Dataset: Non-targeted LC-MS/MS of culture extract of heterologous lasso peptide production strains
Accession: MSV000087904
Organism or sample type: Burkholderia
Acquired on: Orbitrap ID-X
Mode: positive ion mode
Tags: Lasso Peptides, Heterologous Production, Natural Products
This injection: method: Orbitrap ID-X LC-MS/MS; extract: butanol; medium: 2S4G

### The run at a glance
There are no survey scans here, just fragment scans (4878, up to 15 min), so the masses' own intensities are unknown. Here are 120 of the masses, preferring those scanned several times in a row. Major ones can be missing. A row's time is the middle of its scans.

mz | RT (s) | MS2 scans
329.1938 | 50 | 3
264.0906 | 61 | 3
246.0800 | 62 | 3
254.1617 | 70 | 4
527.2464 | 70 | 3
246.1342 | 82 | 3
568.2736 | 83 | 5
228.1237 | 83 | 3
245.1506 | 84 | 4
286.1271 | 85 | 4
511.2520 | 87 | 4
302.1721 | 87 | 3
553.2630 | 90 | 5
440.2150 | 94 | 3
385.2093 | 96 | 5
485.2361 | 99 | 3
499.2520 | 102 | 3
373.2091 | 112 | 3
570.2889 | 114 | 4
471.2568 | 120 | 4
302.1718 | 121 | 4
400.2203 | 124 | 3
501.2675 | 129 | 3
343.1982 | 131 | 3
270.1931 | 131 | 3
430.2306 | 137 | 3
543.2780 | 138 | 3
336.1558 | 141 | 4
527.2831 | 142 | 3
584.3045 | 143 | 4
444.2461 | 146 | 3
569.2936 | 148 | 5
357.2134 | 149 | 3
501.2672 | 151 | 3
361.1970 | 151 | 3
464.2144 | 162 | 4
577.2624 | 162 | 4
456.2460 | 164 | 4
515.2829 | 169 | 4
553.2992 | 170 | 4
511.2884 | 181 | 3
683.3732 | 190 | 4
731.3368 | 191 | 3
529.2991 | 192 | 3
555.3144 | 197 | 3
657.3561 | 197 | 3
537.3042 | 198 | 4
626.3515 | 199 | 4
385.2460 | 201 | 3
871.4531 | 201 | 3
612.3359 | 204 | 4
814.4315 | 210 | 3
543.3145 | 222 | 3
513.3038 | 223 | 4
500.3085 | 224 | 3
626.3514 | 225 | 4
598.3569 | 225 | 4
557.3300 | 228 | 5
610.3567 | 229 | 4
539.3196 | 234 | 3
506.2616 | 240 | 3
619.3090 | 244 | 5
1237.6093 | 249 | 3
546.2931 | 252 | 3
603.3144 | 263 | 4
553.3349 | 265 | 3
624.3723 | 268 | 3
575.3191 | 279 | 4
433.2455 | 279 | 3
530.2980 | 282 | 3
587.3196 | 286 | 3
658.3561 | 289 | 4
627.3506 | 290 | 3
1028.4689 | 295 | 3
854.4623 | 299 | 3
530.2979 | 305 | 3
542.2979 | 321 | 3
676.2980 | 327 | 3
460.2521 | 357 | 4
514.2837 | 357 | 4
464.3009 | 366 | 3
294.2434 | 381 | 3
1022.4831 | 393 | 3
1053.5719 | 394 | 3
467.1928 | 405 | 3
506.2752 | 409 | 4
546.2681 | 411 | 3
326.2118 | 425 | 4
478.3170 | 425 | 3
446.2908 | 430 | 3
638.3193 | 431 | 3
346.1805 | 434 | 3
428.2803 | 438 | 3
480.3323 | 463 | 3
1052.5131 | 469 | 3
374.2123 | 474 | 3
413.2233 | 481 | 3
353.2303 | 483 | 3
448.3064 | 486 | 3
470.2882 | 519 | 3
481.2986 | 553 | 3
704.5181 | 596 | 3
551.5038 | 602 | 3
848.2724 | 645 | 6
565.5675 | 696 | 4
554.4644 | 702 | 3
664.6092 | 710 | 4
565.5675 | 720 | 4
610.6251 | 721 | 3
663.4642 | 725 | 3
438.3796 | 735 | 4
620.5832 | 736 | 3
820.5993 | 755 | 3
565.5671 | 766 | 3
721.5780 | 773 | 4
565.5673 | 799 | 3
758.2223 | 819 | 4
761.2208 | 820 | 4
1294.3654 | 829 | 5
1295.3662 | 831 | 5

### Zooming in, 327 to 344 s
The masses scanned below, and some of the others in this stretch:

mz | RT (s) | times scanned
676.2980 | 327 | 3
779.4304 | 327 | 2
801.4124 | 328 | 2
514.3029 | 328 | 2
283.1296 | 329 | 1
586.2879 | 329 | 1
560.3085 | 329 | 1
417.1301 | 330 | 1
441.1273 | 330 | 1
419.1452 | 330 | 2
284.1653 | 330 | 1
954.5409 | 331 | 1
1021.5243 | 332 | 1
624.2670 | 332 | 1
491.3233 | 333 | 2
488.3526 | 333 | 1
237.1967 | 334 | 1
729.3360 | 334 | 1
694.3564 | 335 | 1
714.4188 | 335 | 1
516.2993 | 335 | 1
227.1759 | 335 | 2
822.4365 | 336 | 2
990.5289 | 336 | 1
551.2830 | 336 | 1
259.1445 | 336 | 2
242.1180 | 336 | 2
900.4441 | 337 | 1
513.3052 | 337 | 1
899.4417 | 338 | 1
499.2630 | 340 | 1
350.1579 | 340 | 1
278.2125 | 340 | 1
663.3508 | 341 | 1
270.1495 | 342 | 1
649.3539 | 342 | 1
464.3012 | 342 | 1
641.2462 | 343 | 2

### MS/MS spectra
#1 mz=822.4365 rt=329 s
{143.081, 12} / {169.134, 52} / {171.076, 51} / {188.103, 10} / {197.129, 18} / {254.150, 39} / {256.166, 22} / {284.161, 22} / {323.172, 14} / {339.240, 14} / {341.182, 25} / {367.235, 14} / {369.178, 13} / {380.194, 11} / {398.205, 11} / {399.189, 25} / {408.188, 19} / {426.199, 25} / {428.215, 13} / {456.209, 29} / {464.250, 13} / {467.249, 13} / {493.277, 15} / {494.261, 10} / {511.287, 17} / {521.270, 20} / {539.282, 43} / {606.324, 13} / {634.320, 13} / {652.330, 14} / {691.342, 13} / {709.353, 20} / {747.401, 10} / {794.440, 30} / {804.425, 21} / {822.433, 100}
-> C37H60N9O12+; most likely C37H59N9O12 as [M+H]+. No structure assigned. Confidence 0.98.
Peak formulas, by exact mass: 143.081: C6H11N2O2+; 169.134: C9H17N2O+; 171.076: C7H11N2O3+; 188.103: C7H14N3O3+; 197.129: C10H17N2O2+; 254.150: C12H20N3O3+; 256.166: C12H22N3O3+; 339.240: C17H31N4O3+; 634.320: C29H44N7O9+; 652.330: C29H46N7O10+; 747.401: C35H55N8O10+ (loss of C2H5NO2); 794.440: C36H60N9O11+ (loss of CO); 804.425: C37H58N9O11+ (loss of H2O); 822.433: C37H60N9O12+ precursor

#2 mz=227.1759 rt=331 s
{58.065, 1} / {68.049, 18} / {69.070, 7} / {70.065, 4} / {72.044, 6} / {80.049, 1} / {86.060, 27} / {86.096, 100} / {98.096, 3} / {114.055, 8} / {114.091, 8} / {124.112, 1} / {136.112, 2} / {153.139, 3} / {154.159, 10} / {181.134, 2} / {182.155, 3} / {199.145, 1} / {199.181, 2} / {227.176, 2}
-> Ion formula C12H23N2O2+; adduct and structure open. Confidence 0.99. Likely class: Carboxylic acids and derivatives.
Peak formulas, by exact mass: 68.049: C4H6N+; 69.070: C5H9+; 70.065: C4H8N+; 72.044: C3H6NO+; 86.060: C4H8NO+; 86.096: C5H12N+; 114.055: C5H8NO2+; 114.091: C6H12NO+; 154.159: C10H20N+ (loss of C2H3NO2); 227.176: C12H23N2O2+ precursor

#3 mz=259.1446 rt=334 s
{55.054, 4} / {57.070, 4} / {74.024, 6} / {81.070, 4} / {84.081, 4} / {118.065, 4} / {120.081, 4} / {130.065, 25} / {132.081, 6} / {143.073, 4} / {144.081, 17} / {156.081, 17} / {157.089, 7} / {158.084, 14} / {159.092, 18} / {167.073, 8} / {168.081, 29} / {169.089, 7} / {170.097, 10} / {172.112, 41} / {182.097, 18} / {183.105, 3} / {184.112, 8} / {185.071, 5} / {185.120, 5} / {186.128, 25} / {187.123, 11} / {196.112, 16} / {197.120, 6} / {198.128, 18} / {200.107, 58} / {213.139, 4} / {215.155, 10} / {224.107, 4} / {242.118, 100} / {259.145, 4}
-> Ion formula C15H19N2O2+; adduct and structure open. Confidence 1.00.
Peak formulas, by exact mass: 74.024: C2H4NO2+; 81.070: C6H9+; 118.065: C8H8N+; 130.065: C9H8N+; 132.081: C9H10N+; 144.081: C10H10N+; 156.081: C11H10N+; 158.084: C10H10N2+•; 159.092: C10H11N2+; 168.081: C12H10N+ (loss of C3H9NO2); 170.097: C12H12N+ (loss of C3H7NO2); 172.112: C12H14N+ (loss of C3H5NO2); 182.097: C13H12N+ (loss of C2H7NO2); 184.112: C13H14N+ (loss of C2H5NO2); 185.071: C11H9N2O+ (loss of C4H10O); 186.128: C13H16N+ (loss of C2H3NO2); 187.123: C12H15N2+ (loss of C3H4O2); 196.112: C14H14N+ (loss of CH5NO2); 198.128: C14H16N+ (loss of CH3NO2); 200.107: C13H14NO+ (loss of C2H5NO); 215.155: C14H19N2+ (loss of CO2); 242.118: C15H16NO2+ (loss of NH3); 259.145: C15H19N2O2+ precursor

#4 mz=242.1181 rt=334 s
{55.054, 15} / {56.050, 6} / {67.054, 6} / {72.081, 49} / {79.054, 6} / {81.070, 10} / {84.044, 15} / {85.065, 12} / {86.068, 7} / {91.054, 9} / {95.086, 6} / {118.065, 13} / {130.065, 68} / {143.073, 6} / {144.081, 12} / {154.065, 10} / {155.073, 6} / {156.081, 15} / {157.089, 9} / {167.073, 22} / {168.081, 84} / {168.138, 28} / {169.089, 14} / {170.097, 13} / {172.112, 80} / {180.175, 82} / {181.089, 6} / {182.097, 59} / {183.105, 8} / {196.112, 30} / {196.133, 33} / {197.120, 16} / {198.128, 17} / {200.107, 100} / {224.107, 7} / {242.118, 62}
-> Ion formula C15H16NO2+; adduct and structure open. Confidence 0.98.
Peak formulas, by exact mass: 55.054: C4H7+; 56.050: C3H6N+; 67.054: C5H7+; 72.081: C4H10N+; 79.054: C6H7+; 81.070: C6H9+; 84.044: C4H6NO+; 85.065: C5H9O+; 91.054: C7H7+; 95.086: C7H11+; 118.065: C8H8N+; 130.065: C9H8N+; 144.081: C10H10N+ (loss of C5H6O2); 154.065: C11H8N+ (loss of C4H8O2); 156.081: C11H10N+ (loss of C4H6O2); 167.073: C12H9N+•; 168.081: C12H10N+ (loss of C3H6O2); 169.089: C12H11N+•; 170.097: C12H12N+ (loss of C3H4O2); 172.112: C12H14N+ (loss of C3H2O2); 182.097: C13H12N+ (loss of C2H4O2); 196.112: C14H14N+ (loss of CH2O2); 197.120: C14H15N+•; 198.128: C14H16N+ (loss of CO2); 200.107: C13H14NO+ (loss of C2H2O); 224.107: C15H14NO+ (loss of H2O); 242.118: C15H16NO2+ precursor

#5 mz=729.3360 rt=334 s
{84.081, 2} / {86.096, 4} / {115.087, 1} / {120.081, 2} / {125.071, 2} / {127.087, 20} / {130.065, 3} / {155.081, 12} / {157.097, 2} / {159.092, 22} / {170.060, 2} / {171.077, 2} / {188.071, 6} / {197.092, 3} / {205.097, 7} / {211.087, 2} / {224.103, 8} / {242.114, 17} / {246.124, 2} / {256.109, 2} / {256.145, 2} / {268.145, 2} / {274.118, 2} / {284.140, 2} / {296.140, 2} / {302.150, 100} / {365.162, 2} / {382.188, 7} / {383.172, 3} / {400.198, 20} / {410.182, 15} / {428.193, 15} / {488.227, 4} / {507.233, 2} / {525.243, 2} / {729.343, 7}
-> Low-mass fragments fit 159.092 C10H11N2+, 155.081 C7H11N2O2+, 127.087 C6H11N2O+. Often a marker: 159.092 (tryptophan immonium); isomers are possible.

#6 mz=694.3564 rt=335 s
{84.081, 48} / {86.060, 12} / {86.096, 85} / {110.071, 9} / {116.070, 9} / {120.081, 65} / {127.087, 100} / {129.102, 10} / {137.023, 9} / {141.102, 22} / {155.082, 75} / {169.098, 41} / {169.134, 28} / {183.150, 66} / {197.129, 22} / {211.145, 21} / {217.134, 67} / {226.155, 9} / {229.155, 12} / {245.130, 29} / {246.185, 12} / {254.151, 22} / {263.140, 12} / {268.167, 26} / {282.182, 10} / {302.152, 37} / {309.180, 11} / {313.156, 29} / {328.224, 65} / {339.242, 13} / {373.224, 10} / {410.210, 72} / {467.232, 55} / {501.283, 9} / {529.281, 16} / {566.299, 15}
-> Tentative composition C35H48N7O8+. Confidence 0.57.
Peak formulas, by exact mass: 84.081: C5H10N+; 86.060: C4H8NO+; 86.096: C5H12N+; 110.071: C5H8N3+; 116.070: C5H10NO2+; 120.081: C8H10N+; 127.087: C6H11N2O+; 129.102: C6H13N2O+; 137.023: C7H5O3+; 141.102: C7H13N2O+; 155.082: C7H11N2O2+; 169.098: C8H13N2O2+; 169.134: C9H17N2O+; 183.150: C10H19N2O+; 197.129: C10H17N2O2+; 211.145: C11H19N2O2+; 217.134: C13H17N2O+; 226.155: C11H20N3O2+; 229.155: C11H21N2O3+; 246.185: C16H24NO+; 254.151: C12H20N3O3+; 263.140: C14H19N2O3+; 282.182: C14H24N3O3+; 313.156: C18H21N2O3+; 410.210: C24H24N7+; 501.283: C25H37N6O5+; 566.299: C30H40N5O6+

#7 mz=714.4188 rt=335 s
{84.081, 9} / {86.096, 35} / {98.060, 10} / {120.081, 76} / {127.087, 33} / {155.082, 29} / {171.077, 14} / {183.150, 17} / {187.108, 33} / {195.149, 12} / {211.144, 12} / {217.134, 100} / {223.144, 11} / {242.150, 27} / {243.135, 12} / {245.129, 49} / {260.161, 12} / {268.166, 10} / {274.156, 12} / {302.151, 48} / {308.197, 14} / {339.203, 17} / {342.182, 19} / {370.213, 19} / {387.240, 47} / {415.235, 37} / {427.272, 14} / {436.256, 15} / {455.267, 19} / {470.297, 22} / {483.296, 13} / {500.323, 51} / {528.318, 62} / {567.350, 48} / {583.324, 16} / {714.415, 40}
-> Tentative composition C36H56N7O8+. Confidence 0.83.
Peak formulas, by exact mass: 84.081: C5H10N+; 86.096: C5H12N+; 98.060: C5H8NO+; 120.081: C8H10N+; 127.087: C6H11N2O+; 155.082: C7H11N2O2+; 171.077: C7H11N2O3+; 183.150: C10H19N2O+; 187.108: C8H15N2O3+; 195.149: C11H19N2O+; 211.144: C11H19N2O2+; 217.134: C13H17N2O+; 223.144: C12H19N2O2+; 242.150: C11H20N3O3+; 245.129: C14H17N2O2+; 268.166: C13H22N3O3+; 274.156: C15H20N3O2+; 302.151: C16H20N3O3+; 308.197: C16H26N3O3+; 339.203: C16H27N4O4+; 342.182: C19H24N3O3+; 370.213: C21H28N3O3+; 387.240: C21H31N4O3+; 415.235: C22H31N4O4+; 427.272: C24H35N4O3+; 436.256: C21H34N5O5+; 455.267: C25H35N4O4+; 470.297: C22H40N5O6+; 528.318: C28H42N5O5+; 567.350: C27H47N6O7+; 583.324: C30H43N6O6+; 714.415: C36H56N7O8+ precursor

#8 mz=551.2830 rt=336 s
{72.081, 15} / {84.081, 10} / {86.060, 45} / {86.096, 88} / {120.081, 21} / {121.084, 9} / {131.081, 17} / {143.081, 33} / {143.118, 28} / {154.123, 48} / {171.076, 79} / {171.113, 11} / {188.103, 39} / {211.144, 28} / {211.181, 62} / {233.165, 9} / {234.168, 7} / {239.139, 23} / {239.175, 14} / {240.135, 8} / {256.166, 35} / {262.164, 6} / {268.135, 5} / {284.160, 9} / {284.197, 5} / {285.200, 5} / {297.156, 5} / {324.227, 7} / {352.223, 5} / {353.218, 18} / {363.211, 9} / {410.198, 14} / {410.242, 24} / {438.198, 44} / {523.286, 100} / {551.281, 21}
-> C25H39N6O8+; most likely C25H38N6O8 as [M+H]+. No structure assigned. Confidence 0.94. Likely class: Carboxylic acids and derivatives.
Peak formulas, by exact mass: 72.081: C4H10N+; 84.081: C5H10N+; 86.060: C4H8NO+; 86.096: C5H12N+; 120.081: C8H10N+; 131.081: C5H11N2O2+; 143.081: C6H11N2O2+; 143.118: C7H15N2O+; 154.123: C9H16NO+; 171.076: C7H11N2O3+; 171.113: C8H15N2O2+; 188.103: C7H14N3O3+; 211.144: C11H19N2O2+; 211.181: C12H23N2O+; 233.165: C14H21N2O+; 239.139: C12H19N2O3+; 239.175: C13H23N2O2+; 240.135: C11H18N3O3+; 256.166: C12H22N3O3+; 284.160: C13H22N3O4+; 284.197: C14H26N3O3+; 352.223: C18H30N3O4+; 438.198: C19H28N5O7+; 523.286: C24H39N6O7+ (loss of CO); 551.281: C25H39N6O8+ precursor

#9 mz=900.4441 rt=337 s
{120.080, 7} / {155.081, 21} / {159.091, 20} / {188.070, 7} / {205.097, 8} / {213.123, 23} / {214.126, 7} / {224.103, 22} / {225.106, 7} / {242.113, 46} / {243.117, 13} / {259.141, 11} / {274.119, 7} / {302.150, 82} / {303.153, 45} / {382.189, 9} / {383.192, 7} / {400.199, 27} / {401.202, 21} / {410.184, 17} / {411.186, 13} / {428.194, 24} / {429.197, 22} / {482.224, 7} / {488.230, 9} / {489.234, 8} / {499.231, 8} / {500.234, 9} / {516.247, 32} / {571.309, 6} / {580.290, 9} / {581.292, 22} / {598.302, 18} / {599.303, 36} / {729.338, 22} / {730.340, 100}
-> C45H59N10O10+; most likely C45H58N10O10 as [M+H]+. No structure assigned. What was isolated is the M+1 isotope of that ion. Confidence 0.83.

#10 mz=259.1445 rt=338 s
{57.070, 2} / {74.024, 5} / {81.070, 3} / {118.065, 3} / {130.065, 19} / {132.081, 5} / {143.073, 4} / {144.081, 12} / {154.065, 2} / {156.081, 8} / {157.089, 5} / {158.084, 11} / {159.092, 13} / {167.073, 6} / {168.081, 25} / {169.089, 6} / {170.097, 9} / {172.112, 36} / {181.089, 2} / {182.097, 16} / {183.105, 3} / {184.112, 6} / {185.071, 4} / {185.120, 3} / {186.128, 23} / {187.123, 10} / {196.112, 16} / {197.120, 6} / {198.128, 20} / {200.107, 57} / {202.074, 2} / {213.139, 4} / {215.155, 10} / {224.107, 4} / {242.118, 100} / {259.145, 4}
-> Ion formula C15H19N2O2+; adduct and structure open. Confidence 1.00.
Peak formulas, by exact mass: 74.024: C2H4NO2+; 130.065: C9H8N+; 132.081: C9H10N+; 144.081: C10H10N+; 156.081: C11H10N+; 158.084: C10H10N2+•; 159.092: C10H11N2+; 168.081: C12H10N+ (loss of C3H9NO2); 170.097: C12H12N+ (loss of C3H7NO2); 172.112: C12H14N+ (loss of C3H5NO2); 182.097: C13H12N+ (loss of C2H7NO2); 184.112: C13H14N+ (loss of C2H5NO2); 185.071: C11H9N2O+ (loss of C4H10O); 186.128: C13H16N+ (loss of C2H3NO2); 187.123: C12H15N2+ (loss of C3H4O2); 196.112: C14H14N+ (loss of CH5NO2); 198.128: C14H16N+ (loss of CH3NO2); 200.107: C13H14NO+ (loss of C2H5NO); 215.155: C14H19N2+ (loss of CO2); 242.118: C15H16NO2+ (loss of NH3); 259.145: C15H19N2O2+ precursor

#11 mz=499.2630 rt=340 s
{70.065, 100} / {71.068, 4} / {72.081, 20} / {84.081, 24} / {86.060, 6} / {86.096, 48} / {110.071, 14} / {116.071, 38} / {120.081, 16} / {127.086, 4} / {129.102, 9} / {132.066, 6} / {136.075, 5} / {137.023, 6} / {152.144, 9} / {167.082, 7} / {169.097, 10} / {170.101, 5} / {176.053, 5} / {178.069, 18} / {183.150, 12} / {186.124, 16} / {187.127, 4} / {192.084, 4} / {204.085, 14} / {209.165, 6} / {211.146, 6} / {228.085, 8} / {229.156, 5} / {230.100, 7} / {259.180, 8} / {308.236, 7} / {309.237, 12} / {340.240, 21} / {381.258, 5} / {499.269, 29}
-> Low-mass fragments fit 152.144 C10H18N+, 132.066 C5H10NO3+, 129.102 C6H13N2O+, 120.081 C8H10N+, 116.071 C5H10NO2+, 110.071 C5H8N3+, 86.096 C5H12N+, 86.060 C4H8NO+, 84.081 C5H10N+, 72.081 C4H10N+, 70.065 C4H8N+. Often a marker: 120.081 (phenylalanine immonium), 86.096 (leucine or isoleucine immonium), 84.081 (lysine or pipecolate immonium); isomers are possible.

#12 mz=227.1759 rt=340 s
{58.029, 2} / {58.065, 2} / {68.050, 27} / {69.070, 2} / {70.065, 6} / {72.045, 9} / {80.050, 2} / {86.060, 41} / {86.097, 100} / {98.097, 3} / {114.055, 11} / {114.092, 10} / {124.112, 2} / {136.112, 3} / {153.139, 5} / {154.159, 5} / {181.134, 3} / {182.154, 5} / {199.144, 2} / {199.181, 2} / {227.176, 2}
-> Ion formula C12H23N2O2+; adduct and structure open. Confidence 0.99. Likely class: Carboxylic acids and derivatives. May be an in-source fragment.
Peak formulas, by exact mass: 68.050: C4H6N+; 70.065: C4H8N+; 72.045: C3H6NO+; 86.060: C4H8NO+; 86.097: C5H12N+; 114.055: C5H8NO2+; 114.092: C6H12NO+; 153.139: C9H17N2+ (loss of C3H6O2); 154.159: C10H20N+ (loss of C2H3NO2); 182.154: C11H20NO+ (loss of CH3NO); 227.176: C12H23N2O2+ precursor

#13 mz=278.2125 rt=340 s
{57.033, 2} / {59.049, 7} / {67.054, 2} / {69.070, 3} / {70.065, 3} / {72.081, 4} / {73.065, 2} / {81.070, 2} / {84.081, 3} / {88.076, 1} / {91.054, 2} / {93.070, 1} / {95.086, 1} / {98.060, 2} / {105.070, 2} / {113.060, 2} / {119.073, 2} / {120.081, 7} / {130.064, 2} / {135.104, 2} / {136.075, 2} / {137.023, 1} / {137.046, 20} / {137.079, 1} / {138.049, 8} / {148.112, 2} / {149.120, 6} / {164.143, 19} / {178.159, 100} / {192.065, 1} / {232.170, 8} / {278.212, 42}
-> Ion formula C17H28NO2+; adduct and structure open. Confidence 0.99.
Peak formulas, by exact mass: 59.049: C3H7O+; 72.081: C4H10N+; 120.081: C8H10N+; 164.143: C11H18N+; 178.159: C12H20N+; 232.170: C15H22NO+ (loss of C2H6O); 278.212: C17H28NO2+ precursor

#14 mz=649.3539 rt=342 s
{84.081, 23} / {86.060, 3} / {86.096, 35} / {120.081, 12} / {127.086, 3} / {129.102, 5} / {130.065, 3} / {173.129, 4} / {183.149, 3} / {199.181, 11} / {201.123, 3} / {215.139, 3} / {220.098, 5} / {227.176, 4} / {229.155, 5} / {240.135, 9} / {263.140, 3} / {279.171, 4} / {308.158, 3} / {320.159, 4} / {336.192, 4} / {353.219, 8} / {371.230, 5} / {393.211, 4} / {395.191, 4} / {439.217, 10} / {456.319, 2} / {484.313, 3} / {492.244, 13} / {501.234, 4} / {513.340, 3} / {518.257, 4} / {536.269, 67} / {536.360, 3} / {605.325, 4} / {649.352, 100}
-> C29H50N6NaO9+; most likely C29H50N6O9 as [M+Na]+. No structure assigned. This ion alone may not settle the call. Confidence 0.89.
Peak formulas, by exact mass: 84.081: C5H10N+; 86.060: C4H8NO+; 86.096: C5H12N+; 120.081: C8H10N+; 129.102: C6H13N2O+; 130.065: C9H8N+; 173.129: C8H17N2O2+; 183.149: C10H19N2O+; 199.181: C11H23N2O+; 220.098: C12H14NO3+; 227.176: C12H23N2O2+; 229.155: C11H21N2O3+; 308.158: C13H23N3NaO4+; 320.159: C14H23N3NaO4+; 336.192: C17H26N3O4+; 395.191: C16H28N4NaO6+; 518.257: C23H37N5NaO7+; 536.269: C23H39N5NaO8+; 605.325: C27H46N6NaO8+ (loss of C2H4O); 649.352: C29H50N6NaO9+ precursor

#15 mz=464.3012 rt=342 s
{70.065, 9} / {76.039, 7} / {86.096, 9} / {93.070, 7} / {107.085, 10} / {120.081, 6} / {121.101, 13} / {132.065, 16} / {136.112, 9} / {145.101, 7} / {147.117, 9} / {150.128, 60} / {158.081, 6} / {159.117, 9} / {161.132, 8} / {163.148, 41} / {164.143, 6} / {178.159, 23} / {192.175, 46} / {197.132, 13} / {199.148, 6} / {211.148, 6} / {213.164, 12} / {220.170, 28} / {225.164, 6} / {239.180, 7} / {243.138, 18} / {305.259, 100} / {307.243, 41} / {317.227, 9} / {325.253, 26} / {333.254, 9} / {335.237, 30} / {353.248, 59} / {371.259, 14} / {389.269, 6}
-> Low-mass fragments fit 164.143 C11H18N+, 163.148 C12H19+, 161.132 C12H17+, 159.117 C12H15+, 158.081 C7H12NO3+, 150.128 C10H16N+, 147.117 C11H15+, 145.101 C11H13+, 136.112 C9H14N+, 132.065 C5H10NO3+, 121.101 C9H13+, 120.081 C8H10N+, 107.085 C8H11+, 93.070 C7H9+, 86.096 C5H12N+, 76.039 C2H6NO2+, 70.065 C4H8N+.

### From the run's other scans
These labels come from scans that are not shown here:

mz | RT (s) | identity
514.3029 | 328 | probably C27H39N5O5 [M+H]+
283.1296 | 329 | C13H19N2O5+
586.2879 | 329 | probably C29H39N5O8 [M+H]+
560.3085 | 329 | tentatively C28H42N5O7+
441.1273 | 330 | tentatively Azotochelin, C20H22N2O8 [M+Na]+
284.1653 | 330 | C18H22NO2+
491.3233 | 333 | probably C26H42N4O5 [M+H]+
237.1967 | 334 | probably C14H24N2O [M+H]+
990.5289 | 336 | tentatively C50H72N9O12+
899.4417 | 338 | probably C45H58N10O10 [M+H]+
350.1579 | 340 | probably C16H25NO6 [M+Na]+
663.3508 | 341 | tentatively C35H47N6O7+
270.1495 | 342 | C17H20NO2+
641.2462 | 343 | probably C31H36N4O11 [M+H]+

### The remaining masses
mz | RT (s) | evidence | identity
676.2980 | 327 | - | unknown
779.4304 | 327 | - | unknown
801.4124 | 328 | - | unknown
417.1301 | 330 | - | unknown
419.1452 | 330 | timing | probably [M+H]+ of the molecule that gives 441.1273 (tentatively Azotochelin)
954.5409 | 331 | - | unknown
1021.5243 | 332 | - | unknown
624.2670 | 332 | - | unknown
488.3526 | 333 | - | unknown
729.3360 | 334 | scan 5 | unknown
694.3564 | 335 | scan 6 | tentatively C35H48N7O8+
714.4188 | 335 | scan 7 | tentatively C36H56N7O8+
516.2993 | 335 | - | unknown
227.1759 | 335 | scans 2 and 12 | C12H23N2O2+
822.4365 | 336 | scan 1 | probably C37H59N9O12 [M+H]+
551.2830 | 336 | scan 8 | probably C25H38N6O8 [M+H]+
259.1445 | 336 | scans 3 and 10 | C15H19N2O2+
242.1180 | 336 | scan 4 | C15H16NO2+
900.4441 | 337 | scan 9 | perhaps an isotope peak of C45H59N10O10+
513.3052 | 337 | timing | probably [M+Na]+ of the molecule that gives 491.3233 (C26H42N4O5)
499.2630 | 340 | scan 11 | unknown
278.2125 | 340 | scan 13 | C17H28NO2+
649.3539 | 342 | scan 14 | probably C29H50N6O9 [M+Na]+
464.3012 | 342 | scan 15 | unknown

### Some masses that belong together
- At 330 s, 2 masses probably come from one molecule, tentatively Azotochelin (C20H22N2O8): 441.1273 [M+Na]+ and 419.1452 [M+H]+.
- At 333 s, 2 masses probably come from one molecule, C26H42N4O5: 491.3233 [M+H]+ and 513.3052 [M+Na]+.